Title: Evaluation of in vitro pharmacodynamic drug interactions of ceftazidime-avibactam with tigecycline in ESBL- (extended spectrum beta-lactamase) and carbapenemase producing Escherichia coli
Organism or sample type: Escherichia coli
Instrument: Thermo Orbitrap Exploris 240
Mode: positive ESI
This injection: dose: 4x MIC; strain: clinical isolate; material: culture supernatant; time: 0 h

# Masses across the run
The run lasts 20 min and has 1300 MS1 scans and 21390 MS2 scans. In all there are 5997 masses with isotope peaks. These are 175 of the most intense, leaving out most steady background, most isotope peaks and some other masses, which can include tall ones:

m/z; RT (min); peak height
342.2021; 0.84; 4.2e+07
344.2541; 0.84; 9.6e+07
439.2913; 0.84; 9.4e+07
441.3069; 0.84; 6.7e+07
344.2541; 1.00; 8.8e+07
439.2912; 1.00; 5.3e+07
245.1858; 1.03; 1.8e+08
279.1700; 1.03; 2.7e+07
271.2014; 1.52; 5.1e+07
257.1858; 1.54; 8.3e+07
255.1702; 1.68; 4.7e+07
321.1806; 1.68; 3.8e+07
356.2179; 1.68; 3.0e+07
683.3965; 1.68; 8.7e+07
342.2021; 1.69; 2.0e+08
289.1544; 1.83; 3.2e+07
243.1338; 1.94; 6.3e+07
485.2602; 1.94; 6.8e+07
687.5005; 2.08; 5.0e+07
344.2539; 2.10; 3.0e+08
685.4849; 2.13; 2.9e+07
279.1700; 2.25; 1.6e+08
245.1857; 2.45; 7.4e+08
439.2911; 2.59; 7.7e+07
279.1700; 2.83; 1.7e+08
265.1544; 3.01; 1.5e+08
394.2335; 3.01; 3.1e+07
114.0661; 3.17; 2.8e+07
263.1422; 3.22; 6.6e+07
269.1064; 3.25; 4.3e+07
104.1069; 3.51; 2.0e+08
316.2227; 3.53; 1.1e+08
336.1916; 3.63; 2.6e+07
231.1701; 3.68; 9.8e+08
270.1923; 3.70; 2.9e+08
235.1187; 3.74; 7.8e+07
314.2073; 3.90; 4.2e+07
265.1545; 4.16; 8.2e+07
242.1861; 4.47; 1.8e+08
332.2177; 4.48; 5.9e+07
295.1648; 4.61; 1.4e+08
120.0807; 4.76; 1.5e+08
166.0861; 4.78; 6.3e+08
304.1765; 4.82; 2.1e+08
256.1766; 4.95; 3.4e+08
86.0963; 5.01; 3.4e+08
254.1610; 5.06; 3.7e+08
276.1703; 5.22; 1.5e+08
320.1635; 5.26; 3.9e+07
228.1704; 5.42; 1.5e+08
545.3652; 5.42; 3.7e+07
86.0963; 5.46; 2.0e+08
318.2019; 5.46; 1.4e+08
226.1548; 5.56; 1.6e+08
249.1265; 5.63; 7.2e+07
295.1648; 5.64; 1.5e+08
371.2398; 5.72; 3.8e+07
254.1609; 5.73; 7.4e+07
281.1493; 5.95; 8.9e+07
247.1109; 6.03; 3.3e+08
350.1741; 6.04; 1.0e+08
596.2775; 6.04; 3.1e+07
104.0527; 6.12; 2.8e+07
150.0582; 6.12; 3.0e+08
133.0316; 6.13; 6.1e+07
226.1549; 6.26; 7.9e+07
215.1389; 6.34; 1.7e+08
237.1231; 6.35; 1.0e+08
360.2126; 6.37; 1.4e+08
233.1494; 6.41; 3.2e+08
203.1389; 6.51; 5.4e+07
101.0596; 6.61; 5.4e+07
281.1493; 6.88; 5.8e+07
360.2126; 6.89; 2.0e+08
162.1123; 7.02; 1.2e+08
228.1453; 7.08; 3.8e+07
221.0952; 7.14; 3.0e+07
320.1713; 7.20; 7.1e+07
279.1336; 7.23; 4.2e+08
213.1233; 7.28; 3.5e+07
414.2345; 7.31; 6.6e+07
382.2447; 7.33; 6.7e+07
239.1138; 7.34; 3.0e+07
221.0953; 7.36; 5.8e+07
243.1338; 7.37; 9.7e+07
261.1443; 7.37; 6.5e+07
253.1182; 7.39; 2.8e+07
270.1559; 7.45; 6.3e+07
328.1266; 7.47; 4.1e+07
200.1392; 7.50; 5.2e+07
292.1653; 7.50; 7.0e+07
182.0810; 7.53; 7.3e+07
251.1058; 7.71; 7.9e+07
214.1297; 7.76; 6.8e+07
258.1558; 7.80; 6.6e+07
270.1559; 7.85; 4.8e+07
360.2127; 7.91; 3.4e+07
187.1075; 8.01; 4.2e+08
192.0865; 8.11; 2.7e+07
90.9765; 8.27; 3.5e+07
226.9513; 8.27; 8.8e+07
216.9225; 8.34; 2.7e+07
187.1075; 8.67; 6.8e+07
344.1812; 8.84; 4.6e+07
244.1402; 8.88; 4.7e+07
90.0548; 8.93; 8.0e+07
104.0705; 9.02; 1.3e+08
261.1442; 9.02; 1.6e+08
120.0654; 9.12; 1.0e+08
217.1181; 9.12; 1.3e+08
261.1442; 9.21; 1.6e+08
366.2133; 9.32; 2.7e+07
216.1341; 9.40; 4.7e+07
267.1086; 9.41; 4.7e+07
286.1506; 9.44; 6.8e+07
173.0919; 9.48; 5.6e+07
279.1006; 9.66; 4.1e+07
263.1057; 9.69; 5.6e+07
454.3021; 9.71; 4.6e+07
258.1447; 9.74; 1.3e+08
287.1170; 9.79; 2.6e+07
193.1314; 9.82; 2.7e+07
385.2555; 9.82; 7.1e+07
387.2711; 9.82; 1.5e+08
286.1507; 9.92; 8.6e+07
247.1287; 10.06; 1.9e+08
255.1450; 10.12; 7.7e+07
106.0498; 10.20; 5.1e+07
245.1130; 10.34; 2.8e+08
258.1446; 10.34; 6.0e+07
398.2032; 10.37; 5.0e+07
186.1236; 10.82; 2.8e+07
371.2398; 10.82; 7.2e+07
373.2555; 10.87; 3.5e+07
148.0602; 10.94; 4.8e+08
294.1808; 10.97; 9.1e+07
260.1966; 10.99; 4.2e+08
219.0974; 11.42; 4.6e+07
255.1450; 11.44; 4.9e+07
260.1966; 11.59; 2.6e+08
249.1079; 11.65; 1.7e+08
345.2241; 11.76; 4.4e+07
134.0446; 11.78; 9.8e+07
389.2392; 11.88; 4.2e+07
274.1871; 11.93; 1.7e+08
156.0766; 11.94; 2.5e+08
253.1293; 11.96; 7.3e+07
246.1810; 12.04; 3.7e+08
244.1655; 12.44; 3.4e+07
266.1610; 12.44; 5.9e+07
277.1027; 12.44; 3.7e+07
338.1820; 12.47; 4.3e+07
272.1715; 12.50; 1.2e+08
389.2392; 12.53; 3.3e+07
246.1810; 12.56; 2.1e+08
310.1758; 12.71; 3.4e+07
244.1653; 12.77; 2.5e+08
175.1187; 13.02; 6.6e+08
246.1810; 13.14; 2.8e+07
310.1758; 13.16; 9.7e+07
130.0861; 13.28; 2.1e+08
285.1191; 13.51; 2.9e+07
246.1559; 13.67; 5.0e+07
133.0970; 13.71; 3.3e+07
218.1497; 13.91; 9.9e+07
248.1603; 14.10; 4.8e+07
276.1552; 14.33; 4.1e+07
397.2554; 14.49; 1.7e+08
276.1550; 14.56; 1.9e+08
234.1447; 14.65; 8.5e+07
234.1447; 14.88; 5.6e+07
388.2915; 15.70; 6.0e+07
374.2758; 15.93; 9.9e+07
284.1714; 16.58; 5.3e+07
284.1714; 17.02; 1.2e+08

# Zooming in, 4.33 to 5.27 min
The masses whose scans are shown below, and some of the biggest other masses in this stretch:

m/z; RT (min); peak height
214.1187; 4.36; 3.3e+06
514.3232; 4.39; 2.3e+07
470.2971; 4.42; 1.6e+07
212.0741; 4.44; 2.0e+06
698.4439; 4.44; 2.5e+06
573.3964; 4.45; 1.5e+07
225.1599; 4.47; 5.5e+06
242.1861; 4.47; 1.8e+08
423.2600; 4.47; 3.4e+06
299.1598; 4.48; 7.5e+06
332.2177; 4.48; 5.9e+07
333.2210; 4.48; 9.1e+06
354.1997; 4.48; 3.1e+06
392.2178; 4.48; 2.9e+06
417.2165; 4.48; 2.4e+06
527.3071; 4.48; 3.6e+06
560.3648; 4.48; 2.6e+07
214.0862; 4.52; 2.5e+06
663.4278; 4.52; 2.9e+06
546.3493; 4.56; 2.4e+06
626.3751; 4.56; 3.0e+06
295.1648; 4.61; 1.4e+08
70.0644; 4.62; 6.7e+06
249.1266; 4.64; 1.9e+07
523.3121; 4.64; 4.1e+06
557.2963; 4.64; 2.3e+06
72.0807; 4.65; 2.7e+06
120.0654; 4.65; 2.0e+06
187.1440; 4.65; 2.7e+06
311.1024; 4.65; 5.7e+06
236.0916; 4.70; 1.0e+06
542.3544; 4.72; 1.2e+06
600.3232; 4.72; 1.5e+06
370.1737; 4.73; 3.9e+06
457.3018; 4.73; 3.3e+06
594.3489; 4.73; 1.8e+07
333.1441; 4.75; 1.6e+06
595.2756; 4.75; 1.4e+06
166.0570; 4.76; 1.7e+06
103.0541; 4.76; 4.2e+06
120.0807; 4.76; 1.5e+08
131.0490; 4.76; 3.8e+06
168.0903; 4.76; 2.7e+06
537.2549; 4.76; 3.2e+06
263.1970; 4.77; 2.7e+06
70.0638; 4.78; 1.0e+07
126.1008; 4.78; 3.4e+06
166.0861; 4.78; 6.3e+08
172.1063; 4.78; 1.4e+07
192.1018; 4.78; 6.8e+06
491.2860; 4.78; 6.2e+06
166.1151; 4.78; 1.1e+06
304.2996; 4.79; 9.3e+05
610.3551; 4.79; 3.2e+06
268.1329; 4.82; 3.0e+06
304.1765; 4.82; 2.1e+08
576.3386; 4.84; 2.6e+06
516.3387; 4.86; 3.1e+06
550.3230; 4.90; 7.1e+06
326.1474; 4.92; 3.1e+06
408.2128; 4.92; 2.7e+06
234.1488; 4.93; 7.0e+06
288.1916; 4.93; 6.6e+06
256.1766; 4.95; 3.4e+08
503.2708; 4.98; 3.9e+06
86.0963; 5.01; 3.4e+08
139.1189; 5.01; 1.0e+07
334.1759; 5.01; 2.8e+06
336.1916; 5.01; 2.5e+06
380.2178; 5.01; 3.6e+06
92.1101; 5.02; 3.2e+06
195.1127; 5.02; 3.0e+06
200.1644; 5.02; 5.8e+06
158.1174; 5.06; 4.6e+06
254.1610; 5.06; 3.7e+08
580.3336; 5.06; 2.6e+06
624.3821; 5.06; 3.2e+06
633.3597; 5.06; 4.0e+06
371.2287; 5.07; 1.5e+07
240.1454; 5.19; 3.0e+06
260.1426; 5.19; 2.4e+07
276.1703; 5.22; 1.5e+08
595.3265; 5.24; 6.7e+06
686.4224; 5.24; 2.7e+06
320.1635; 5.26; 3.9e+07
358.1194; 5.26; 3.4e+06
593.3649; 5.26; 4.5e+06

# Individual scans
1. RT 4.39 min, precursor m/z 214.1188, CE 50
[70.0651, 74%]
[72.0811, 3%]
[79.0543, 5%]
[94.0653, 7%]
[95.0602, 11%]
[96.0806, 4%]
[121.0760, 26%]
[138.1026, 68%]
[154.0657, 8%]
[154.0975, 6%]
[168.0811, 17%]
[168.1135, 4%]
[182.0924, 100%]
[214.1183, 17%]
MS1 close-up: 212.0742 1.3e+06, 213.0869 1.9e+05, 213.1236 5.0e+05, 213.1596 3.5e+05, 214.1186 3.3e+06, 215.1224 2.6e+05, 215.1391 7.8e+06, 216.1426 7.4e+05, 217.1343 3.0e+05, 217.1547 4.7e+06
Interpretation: Likely formula C9H15N3O3 ([M+H]+, ion C9H16N3O3+). Estimated probability 0.87.
Fragment ions:
  214.1183 C9H16N3O3+ precursor
  182.0924 C8H12N3O2+ (loss of CH4O)
  168.1135 C8H14N3O+ (loss of CH2O2)
  154.0975 C7H12N3O+ (loss of C2H4O2)
  138.1026 C7H12N3+ (loss of C2H4O3)
  121.0760 C7H9N2+ (loss of C2H7NO3)
  95.0602 C5H7N2+
  94.0653 C6H8N+
  79.0543 C6H7+
  70.0651 C4H8N+

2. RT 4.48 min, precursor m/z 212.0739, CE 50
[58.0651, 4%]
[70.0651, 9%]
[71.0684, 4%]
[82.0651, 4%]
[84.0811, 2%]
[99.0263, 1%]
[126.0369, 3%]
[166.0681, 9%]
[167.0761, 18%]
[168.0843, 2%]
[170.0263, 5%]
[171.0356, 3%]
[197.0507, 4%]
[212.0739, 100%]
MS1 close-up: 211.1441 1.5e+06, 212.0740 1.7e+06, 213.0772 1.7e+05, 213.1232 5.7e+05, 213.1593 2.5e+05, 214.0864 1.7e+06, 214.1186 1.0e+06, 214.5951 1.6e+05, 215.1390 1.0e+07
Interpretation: Formula C10H13NO2S ([M+H]+), rings plus double bonds: 5. No structure assigned.
Fragment ions:
  212.0739 C10H14NO2S+ precursor
  197.0507 C9H11NO2S+•
  171.0356 C7H9NO2S+•
  170.0263 C7H8NO2S+ (loss of C3H6)
  168.0843 C9H14NS+ (loss of CO2)
  167.0761 C9H13NS+•
  166.0681 C9H12NS+ (loss of CH2O2)
  126.0369 C6H8NS+ (loss of C4H6O2)
  99.0263 C5H7S+
  84.0811 C5H10N+
  82.0651 C5H8N+
  70.0651 C4H8N+
  58.0651 C3H8N+

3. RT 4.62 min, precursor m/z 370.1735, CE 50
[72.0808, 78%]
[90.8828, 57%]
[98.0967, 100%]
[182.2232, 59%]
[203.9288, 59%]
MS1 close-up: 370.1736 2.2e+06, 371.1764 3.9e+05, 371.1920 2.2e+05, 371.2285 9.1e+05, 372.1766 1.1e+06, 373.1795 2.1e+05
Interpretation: Likely formula C15H29N3O5 ([M+K]+, ion C15H29KN3O5+). Another ion of the same compound would help confirm this. Estimated probability 0.92.
Fragment ions:
  98.0967 C6H12N+
  72.0808 C4H10N+

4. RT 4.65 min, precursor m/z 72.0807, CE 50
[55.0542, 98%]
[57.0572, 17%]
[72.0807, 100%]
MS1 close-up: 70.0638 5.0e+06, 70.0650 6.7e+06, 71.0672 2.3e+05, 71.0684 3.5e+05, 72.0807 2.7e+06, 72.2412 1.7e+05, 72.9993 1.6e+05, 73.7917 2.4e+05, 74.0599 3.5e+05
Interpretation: Ion formula C4H10N+; adduct and structure open. Possibly formed in the source. Estimated probability 1.00.
Fragment ions:
  72.0807 C4H10N+ precursor
  55.0542 C4H7+ (loss of NH3)

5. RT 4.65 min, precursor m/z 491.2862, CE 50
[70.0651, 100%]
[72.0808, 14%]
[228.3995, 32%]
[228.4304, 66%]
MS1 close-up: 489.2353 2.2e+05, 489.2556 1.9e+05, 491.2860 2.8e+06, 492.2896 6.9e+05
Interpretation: Ion formula C25H39N4O6+; adduct and structure open. This scan alone may not settle the call. Estimated probability 0.98.
Fragment ions:
  72.0808 C4H10N+
  70.0651 C4H8N+

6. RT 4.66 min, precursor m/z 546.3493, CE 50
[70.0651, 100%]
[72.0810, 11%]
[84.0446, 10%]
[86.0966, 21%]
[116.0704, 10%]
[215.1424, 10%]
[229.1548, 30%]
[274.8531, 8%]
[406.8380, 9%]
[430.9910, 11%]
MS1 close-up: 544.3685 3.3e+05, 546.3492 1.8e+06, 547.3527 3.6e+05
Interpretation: Small ions: 116.0704 C5H10NO2+, 86.0966 C5H12N+, 84.0446 C4H6NO+, 72.0810 C4H10N+, 70.0651 C4H8N+. Possible markers: 86.0966 (leucine or isoleucine immonium), 70.0651 (proline immonium).

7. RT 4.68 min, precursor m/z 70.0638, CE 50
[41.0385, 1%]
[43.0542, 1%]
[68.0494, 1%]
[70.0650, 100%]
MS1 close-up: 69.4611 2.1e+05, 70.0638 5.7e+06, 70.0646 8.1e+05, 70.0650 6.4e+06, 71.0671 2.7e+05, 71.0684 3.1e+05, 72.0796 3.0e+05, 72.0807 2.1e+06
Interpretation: Ion formula probably C4H8N+. Estimated probability 0.88. The spectrum may be mixed.
Fragment ions:
  70.0650 C4H8N+ precursor
  43.0542 C3H7+ (loss of HCN)
  41.0385 C3H5+ (loss of CH3N)

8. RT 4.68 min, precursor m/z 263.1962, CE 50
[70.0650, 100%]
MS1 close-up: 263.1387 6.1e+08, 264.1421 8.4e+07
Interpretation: Ion formula C12H27N2O4+; adduct and structure open. Another ion of the same compound would help confirm this. Estimated probability 0.95.
Fragment ions:
  70.0650 C4H8N+

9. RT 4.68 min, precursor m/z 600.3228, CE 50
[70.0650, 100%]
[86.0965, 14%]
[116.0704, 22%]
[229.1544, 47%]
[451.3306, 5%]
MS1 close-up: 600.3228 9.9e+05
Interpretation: Likely formula C27H45N5O10 ([M+H]+, ion C27H46N5O10+). Estimated probability 0.72.
Fragment ions:
  229.1544 C11H21N2O3+
  116.0704 C5H10NO2+
  86.0965 C5H12N+
  70.0650 C4H8N+

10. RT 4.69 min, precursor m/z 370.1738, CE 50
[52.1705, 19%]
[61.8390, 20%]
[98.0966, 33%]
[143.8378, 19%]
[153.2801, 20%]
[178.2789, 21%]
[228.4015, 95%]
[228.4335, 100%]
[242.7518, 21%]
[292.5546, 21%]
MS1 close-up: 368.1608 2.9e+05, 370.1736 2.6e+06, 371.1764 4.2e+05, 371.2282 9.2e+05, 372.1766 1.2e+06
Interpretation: Ion formula C15H29KN3O5+; adduct and structure open. Another ion of the same compound would help confirm this. Much of the strong signal is not assigned to this ion.

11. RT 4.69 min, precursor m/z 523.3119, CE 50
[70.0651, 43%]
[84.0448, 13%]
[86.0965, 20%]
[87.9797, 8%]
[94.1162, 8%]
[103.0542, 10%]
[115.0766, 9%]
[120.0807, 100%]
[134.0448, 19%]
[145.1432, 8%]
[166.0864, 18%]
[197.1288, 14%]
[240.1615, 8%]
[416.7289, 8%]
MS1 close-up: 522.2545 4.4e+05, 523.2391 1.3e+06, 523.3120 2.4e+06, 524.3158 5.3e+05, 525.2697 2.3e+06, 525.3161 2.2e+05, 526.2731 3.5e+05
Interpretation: Small ions: 166.0864 C9H12NO2+, 120.0807 C8H10N+, 103.0542 C8H7+, 86.0965 C5H12N+, 70.0651 C4H8N+. Possible markers: 120.0807 (phenylalanine immonium), 86.0965 (leucine or isoleucine immonium), 70.0651 (proline immonium). Tentative formulas, best first: C26H43N4O7+, score 0.35.

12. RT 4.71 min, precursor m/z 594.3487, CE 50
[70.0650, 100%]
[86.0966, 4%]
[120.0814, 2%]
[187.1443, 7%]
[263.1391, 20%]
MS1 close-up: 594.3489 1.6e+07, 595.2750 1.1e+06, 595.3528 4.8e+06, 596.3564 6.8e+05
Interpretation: Ion formula probably C29H48N5O8+. Estimated probability 0.76.
Fragment ions:
  263.1391 C14H19N2O3+
  187.1443 C9H19N2O2+
  86.0966 C5H12N+
  70.0650 C4H8N+

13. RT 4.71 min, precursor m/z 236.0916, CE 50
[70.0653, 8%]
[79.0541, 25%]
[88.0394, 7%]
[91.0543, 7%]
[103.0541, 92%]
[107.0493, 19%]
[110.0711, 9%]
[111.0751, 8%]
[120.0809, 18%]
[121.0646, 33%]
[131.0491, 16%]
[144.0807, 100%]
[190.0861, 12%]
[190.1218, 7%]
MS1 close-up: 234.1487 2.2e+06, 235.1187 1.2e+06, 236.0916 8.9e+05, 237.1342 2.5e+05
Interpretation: Likely formula C12H13NO4 ([M+H]+, ion C12H14NO4+). Estimated probability 0.87. Likely class: Carboxylic acids and derivatives.
Fragment ions:
  190.0861 C11H12NO2+ (loss of CH2O2)
  144.0807 C10H10N+ (loss of C2H4O4)
  131.0491 C9H7O+
  121.0646 C8H9O+
  120.0809 C8H10N+
  107.0493 C7H7O+
  103.0541 C8H7+
  91.0543 C7H7+
  88.0394 C3H6NO2+
  79.0541 C6H7+
  70.0653 C4H8N+
Structure candidates for C12H13NO4 [M+H]+, most likely first:
  CC(=NC(Cc1ccccc1)C(=O)O)C(=O)O (in silico) 0.09
  2-(2-carboxyethylideneamino)-3-phenylpropanoic acid, O=C(O)CC=NC(Cc1ccccc1)C(=O)O 0.04
  2-(2-oxopropanoylamino)-3-phenylpropanoic acid, CC(=O)C(=O)NC(Cc1ccccc1)C(=O)O 0.03
  something else 0.84

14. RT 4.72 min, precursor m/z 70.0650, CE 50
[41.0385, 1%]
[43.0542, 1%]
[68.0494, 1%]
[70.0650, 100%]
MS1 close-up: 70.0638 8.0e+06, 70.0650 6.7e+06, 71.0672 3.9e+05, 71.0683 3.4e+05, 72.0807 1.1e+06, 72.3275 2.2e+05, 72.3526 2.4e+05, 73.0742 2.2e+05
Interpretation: Ion formula C4H8N+; adduct and structure open. Estimated probability 0.99.
Fragment ions:
  70.0650 C4H8N+ precursor
  43.0542 C3H7+ (loss of HCN)
  41.0385 C3H5+ (loss of CH3N)

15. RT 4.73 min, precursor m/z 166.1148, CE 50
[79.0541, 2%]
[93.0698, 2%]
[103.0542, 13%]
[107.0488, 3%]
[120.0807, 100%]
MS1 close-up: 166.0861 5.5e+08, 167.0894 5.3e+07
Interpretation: No confident match or formula. The spectrum may be mixed.

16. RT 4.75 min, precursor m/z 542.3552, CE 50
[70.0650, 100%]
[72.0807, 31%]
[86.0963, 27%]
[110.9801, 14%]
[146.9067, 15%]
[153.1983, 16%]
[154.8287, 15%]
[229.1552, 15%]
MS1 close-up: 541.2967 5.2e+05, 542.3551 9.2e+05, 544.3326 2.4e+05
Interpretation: Likely formula C26H47N5O7 ([M+H]+, ion C26H48N5O7+). Estimated probability 0.85.
Fragment ions:
  229.1552 C11H21N2O3+
  86.0963 C5H12N+
  72.0807 C4H10N+
  70.0650 C4H8N+

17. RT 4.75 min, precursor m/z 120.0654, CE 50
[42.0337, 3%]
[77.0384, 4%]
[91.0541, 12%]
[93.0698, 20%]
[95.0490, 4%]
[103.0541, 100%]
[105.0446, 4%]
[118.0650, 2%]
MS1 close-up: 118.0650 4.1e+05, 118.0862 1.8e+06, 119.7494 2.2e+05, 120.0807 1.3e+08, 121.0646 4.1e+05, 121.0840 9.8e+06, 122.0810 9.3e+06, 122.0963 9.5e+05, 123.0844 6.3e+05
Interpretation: Ion formula C4H10NO3+; adduct and structure open. This scan alone may not settle the call. The spectrum may be mixed.

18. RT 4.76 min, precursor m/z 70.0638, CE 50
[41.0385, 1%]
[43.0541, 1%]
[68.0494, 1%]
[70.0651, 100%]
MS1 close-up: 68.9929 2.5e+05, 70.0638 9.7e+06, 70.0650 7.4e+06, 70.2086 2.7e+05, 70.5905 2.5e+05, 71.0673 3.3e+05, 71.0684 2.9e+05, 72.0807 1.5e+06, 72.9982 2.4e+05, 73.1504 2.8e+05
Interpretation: Ion formula probably C4H8N+. Estimated probability 0.88.
Fragment ions:
  70.0651 C4H8N+ precursor
  43.0541 C3H7+ (loss of HCN)
  41.0385 C3H5+ (loss of CH3N)

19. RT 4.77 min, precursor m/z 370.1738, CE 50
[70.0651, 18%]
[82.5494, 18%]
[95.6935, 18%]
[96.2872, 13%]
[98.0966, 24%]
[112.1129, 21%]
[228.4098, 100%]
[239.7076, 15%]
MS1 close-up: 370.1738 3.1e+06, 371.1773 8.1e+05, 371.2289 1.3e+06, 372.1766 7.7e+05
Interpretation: Ion formula C15H29KN3O5+; adduct and structure open. Another ion of the same compound would help confirm this. Much of the strong signal is not assigned to this ion.

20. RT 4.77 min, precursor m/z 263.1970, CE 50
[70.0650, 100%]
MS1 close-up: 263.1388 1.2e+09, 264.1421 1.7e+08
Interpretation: Ion formula probably C12H27N2O4+. Another ion of the same compound would help confirm this. Estimated probability 0.63. The spectrum may be mixed.
Fragment ions:
  70.0650 C4H8N+

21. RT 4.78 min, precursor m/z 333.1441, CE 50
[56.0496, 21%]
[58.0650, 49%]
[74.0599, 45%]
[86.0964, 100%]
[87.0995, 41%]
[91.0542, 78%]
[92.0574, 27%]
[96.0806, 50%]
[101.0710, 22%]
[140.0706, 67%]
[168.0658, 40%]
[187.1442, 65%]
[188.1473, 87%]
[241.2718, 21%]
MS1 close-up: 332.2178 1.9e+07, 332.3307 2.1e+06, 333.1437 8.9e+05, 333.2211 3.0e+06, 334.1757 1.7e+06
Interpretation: Small ions: 168.0658 C8H10NO3+, 140.0706 C7H10NO2+, 101.0710 C4H9N2O+, 96.0806 C6H10N+, 91.0542 C7H7+, 86.0964 C5H12N+, 74.0599 C3H8NO+, 58.0650 C3H8N+, 56.0496 C3H6N+. Possible markers: 91.0542 (benzyl or tropylium), 86.0964 (leucine or isoleucine immonium). The spectrum may be mixed.

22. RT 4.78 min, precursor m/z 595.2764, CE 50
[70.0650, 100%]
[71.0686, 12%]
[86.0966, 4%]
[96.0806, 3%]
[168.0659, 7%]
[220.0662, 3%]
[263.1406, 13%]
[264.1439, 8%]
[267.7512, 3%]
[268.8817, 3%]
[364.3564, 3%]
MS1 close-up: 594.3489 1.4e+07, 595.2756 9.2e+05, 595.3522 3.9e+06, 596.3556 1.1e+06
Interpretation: Small ions: 168.0659 C8H10NO3+, 70.0650 C4H8N+. Possible markers: 70.0650 (proline immonium). The spectrum may be mixed.

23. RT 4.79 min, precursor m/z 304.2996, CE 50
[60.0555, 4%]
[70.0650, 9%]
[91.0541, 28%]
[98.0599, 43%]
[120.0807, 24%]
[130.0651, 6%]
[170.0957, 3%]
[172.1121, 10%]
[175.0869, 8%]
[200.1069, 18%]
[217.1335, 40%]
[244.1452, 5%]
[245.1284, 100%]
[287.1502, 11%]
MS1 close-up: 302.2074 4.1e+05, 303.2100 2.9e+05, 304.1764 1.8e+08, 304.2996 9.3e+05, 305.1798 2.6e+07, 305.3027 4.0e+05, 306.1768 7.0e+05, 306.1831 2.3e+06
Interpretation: Ion formula probably C21H38N+. Much of the strong signal is not assigned to this ion. The spectrum may be mixed.

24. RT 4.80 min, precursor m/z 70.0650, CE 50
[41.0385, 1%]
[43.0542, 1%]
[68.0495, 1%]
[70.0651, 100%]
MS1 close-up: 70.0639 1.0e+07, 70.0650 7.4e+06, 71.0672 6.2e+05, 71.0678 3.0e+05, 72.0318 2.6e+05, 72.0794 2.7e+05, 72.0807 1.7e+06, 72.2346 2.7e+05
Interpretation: Ion formula C4H8N+; adduct and structure open. Estimated probability 0.99.
Fragment ions:
  70.0651 C4H8N+ precursor
  43.0542 C3H7+ (loss of HCN)
  41.0385 C3H5+ (loss of CH3N)

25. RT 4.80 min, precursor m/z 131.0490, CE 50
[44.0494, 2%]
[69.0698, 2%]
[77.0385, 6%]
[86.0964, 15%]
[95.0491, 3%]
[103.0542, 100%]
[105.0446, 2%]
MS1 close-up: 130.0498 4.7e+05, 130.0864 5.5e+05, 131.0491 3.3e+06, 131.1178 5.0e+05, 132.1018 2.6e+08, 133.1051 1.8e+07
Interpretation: Mass differences fit CO to 103.0542. Small ions: 103.0542 C8H7+, 77.0385 C6H5+.

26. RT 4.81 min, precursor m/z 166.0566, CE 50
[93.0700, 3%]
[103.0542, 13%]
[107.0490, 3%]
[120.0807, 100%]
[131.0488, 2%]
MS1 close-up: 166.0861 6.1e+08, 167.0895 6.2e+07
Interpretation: Small ions: 120.0807 C8H10N+, 103.0542 C8H7+. Possible markers: 120.0807 (phenylalanine immonium). The spectrum may be mixed.

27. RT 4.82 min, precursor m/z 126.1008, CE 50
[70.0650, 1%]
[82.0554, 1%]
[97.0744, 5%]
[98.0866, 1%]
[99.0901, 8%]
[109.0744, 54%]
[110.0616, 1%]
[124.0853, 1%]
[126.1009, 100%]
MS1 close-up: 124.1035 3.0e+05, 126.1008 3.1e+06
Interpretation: Mass differences fit NH3 to 109.0744, HCN to 99.0901.

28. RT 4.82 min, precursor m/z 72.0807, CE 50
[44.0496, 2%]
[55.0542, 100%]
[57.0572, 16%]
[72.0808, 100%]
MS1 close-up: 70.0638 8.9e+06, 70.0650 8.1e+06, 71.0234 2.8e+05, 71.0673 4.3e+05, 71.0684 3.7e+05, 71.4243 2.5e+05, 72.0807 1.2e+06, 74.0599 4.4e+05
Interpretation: Ion formula C4H10N+; adduct and structure open. Possibly formed in the source. Estimated probability 1.00.
Fragment ions:
  72.0808 C4H10N+ precursor
  55.0542 C4H7+ (loss of NH3)

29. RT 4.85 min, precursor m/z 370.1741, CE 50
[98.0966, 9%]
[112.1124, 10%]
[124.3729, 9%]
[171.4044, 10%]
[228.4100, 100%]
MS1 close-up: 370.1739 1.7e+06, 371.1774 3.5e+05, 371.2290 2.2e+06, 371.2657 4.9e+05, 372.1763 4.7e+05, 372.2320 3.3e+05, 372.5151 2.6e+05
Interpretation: Ion formula C15H29KN3O5+; adduct and structure open. Another ion of the same compound would help confirm this. Much of the strong signal is not assigned to this ion.

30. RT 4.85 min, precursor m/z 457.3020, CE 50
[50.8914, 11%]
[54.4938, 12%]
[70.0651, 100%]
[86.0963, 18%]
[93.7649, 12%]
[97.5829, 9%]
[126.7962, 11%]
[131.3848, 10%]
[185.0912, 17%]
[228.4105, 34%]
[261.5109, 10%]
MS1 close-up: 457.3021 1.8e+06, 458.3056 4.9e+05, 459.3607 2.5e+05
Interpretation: Ion formula probably C22H41N4O6+. Estimated probability 0.54.
Fragment ions:
  185.0912 C8H13N2O3+
  86.0963 C5H12N+
  70.0651 C4H8N+

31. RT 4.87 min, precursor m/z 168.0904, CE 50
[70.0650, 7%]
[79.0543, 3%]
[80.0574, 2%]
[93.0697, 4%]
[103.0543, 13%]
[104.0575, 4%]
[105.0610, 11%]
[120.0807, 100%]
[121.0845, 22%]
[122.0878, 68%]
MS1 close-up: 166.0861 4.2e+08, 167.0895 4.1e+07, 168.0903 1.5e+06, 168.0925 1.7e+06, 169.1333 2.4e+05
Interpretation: Small ions: 120.0807 C8H10N+, 103.0543 C8H7+. Possible markers: 120.0807 (phenylalanine immonium).

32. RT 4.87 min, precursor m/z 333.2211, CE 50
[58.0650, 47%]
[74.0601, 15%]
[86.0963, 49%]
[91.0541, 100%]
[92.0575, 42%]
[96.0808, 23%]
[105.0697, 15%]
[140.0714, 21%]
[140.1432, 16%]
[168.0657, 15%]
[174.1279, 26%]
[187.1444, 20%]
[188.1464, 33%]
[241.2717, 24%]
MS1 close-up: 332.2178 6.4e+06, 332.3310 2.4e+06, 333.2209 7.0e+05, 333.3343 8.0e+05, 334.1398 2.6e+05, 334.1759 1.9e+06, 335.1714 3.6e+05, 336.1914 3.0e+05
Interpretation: Likely formula C15H29N3O5 ([M+H]+, ion C15H30N3O5+). The selected precursor is its M+1 isotope peak. Estimated probability 0.88. The spectrum may be mixed.

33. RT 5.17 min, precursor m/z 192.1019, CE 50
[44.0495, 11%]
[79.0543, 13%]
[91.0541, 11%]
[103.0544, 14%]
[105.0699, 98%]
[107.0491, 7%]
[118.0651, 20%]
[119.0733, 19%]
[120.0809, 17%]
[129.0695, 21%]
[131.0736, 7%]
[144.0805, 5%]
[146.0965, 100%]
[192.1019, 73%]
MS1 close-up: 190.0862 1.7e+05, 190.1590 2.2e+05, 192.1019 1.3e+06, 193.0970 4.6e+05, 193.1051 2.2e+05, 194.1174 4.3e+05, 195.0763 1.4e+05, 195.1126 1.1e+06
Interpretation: Ion formula C11H14NO2+; adduct and structure open. Estimated probability 1.00.
Fragment ions:
  192.1019 C11H14NO2+ precursor
  146.0965 C10H12N+ (loss of CH2O2)
  144.0805 C10H10N+ (loss of CH4O2)
  129.0695 C10H9+ (loss of CH5NO2)
  120.0809 C8H10N+ (loss of C3H4O2)
  119.0733 C8H9N+•
  118.0651 C8H8N+ (loss of C3H6O2)
  107.0491 C7H7O+ (loss of C4H7NO)
  105.0699 C8H9+ (loss of C3H5NO2)
  103.0544 C8H7+ (loss of C3H7NO2)
  91.0541 C7H7+
  79.0543 C6H7+
  44.0495 C2H6N+

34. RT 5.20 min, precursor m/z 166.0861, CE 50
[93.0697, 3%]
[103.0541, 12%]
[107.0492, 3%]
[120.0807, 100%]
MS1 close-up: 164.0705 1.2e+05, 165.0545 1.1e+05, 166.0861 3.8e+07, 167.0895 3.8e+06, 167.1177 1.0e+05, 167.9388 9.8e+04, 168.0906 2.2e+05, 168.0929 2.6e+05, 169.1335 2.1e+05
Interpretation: Phenylalanine, C9H11NO2, [M+H]+, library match (level 2). SMILES c1(CC(N)C(=O)O)ccccc1 No standard was run, so an isomer is possible.
Fragment ions:
  120.0807 C8H10N+ (loss of CH2O2)
  107.0492 C7H7O+ (loss of C2H5NO)
  103.0541 C8H7+ (loss of CH5NO2)
  93.0697 C7H9+ (loss of C2H3NO2)

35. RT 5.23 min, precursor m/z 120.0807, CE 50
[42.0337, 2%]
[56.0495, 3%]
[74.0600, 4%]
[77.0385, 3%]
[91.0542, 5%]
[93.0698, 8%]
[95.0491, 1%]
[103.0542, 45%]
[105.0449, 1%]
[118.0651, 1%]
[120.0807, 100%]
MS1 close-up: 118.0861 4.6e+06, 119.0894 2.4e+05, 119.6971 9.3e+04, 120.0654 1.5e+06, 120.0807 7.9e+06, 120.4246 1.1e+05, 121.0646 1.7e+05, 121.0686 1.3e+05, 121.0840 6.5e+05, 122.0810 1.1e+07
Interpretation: Appears at about the same time as scan 34, which has this ion among its fragments, so it may be a piece broken off in the ion source. From this scan alone: Ion formula C8H10N+; adduct and structure open. Possibly formed in the source. Estimated probability 1.00.
Fragment ions:
  120.0807 C8H10N+ precursor
  103.0542 C8H7+ (loss of NH3)
  93.0698 C7H9+ (loss of HCN)
  91.0542 C7H7+ (loss of CH3N)
  77.0385 C6H5+ (loss of C2H5N)
  56.0495 C3H6N+ (loss of C5H4)

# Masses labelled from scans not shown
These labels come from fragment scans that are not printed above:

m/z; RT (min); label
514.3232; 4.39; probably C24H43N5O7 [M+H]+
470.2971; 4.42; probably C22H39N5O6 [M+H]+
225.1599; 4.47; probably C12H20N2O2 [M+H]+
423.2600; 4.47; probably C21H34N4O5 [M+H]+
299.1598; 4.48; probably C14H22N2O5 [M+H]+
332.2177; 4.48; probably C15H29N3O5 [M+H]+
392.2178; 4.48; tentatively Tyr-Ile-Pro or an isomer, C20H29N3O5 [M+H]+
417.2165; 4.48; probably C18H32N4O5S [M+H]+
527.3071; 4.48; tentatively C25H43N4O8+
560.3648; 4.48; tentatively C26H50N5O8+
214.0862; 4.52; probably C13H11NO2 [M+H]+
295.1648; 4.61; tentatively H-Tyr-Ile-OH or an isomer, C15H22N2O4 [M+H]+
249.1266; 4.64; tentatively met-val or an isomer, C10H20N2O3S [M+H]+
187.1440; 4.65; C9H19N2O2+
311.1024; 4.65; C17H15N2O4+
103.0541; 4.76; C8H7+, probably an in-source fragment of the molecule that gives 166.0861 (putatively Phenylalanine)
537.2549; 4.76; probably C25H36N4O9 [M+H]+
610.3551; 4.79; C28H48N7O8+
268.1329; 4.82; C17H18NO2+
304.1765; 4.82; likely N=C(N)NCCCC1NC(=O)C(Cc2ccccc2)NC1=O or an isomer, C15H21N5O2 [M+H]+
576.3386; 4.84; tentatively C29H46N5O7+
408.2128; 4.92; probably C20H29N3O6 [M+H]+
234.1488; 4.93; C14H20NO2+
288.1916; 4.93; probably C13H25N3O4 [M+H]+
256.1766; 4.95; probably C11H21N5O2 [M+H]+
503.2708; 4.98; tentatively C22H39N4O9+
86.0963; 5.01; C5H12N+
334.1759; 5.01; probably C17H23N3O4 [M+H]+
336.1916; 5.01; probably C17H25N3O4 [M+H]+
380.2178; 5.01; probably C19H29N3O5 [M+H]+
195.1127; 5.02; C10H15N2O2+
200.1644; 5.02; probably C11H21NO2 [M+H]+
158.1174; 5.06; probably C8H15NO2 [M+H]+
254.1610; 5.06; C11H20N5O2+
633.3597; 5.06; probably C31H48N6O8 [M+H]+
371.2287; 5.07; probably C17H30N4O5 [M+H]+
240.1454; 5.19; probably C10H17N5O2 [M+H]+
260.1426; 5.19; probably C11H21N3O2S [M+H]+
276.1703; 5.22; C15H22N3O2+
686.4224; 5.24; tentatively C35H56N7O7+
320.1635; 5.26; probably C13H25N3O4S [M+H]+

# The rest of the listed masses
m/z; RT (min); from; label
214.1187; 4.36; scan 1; probably C9H15N3O3 [M+H]+
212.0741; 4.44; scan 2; probably C10H13NO2S [M+H]+
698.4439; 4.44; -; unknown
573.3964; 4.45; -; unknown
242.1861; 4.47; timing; probably [M+NH4]+ of the molecule that gives 225.1599 (C12H20N2O2)
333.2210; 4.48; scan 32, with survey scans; probably an isotope peak of 332.2177
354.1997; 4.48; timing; probably [M+Na]+ of the molecule that gives 332.2177 (C15H29N3O5)
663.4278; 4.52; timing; probably [2M+H]+ of the molecule that gives 332.2177 (C15H29N3O5)
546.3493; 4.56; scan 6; unknown
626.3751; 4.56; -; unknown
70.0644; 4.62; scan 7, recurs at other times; tentatively C4H8N+ (the spectrum may be mixed) (perhaps background, or a peak's tail)
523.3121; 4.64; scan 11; unknown
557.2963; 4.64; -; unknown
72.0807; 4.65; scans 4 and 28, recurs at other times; C4H10N+ (perhaps background, or a peak's tail)
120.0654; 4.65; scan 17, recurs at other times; probably C4H10NO3+ (the spectrum may be mixed) (perhaps background, or a peak's tail)
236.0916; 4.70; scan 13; probably C12H13NO4 [M+H]+
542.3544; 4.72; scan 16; probably C26H47N5O7 [M+H]+
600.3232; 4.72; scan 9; probably C27H45N5O10 [M+H]+
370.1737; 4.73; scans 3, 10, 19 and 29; probably C15H29N3O5 [M+K]+
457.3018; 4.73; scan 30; tentatively C22H41N4O6+
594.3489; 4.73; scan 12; tentatively C29H48N5O8+
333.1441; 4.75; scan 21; unknown
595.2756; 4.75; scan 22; unknown
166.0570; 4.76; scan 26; unknown
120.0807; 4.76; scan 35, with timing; C8H10N+, probably an in-source fragment of the molecule that gives 166.0861 (putatively Phenylalanine)
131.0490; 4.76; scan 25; unknown
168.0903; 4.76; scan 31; unknown
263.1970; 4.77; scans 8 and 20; probably C12H27N2O4+
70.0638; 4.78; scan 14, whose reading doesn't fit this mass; unknown
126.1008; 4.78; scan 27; unknown
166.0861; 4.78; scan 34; putatively Phenylalanine, C9H11NO2 [M+H]+
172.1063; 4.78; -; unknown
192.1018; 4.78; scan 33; C11H14NO2+
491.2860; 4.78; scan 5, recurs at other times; probably C25H39N4O6+ (perhaps background, or a peak's tail)
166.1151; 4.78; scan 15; unknown
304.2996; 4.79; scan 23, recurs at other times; tentatively C21H38N+ (the spectrum may be mixed) (perhaps background, or a peak's tail)
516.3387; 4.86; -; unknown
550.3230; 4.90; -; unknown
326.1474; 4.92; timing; probably [M+K]+ of the molecule that gives 288.1916 (C13H25N3O4)
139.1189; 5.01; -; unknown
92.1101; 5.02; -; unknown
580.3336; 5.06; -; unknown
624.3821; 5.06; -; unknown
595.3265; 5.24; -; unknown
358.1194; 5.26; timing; probably [M+K]+ of the molecule that gives 320.1635 (C13H25N3O4S)
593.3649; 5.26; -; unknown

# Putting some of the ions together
- At 4.47 min, 2 masses probably come from one molecule, C12H20N2O2: 225.1599 [M+H]+ and 242.1861 [M+NH4]+.
- At 4.48 min, 3 masses probably come from one molecule, C15H29N3O5: 332.2177 [M+H]+, 354.1997 [M+Na]+ and 663.4278 [2M+H]+.
- At 4.78 min, 3 masses probably come from one molecule, putatively Phenylalanine (C9H11NO2): 166.0861 [M+H]+, 103.0541 fragment and 120.0807 fragment.
- At 4.93 min, 2 masses probably come from one molecule, C13H25N3O4: 288.1916 [M+H]+ and 326.1474 [M+K]+.
- At 5.26 min, 2 masses probably come from one molecule, C13H25N3O4S: 320.1635 [M+H]+ and 358.1194 [M+K]+.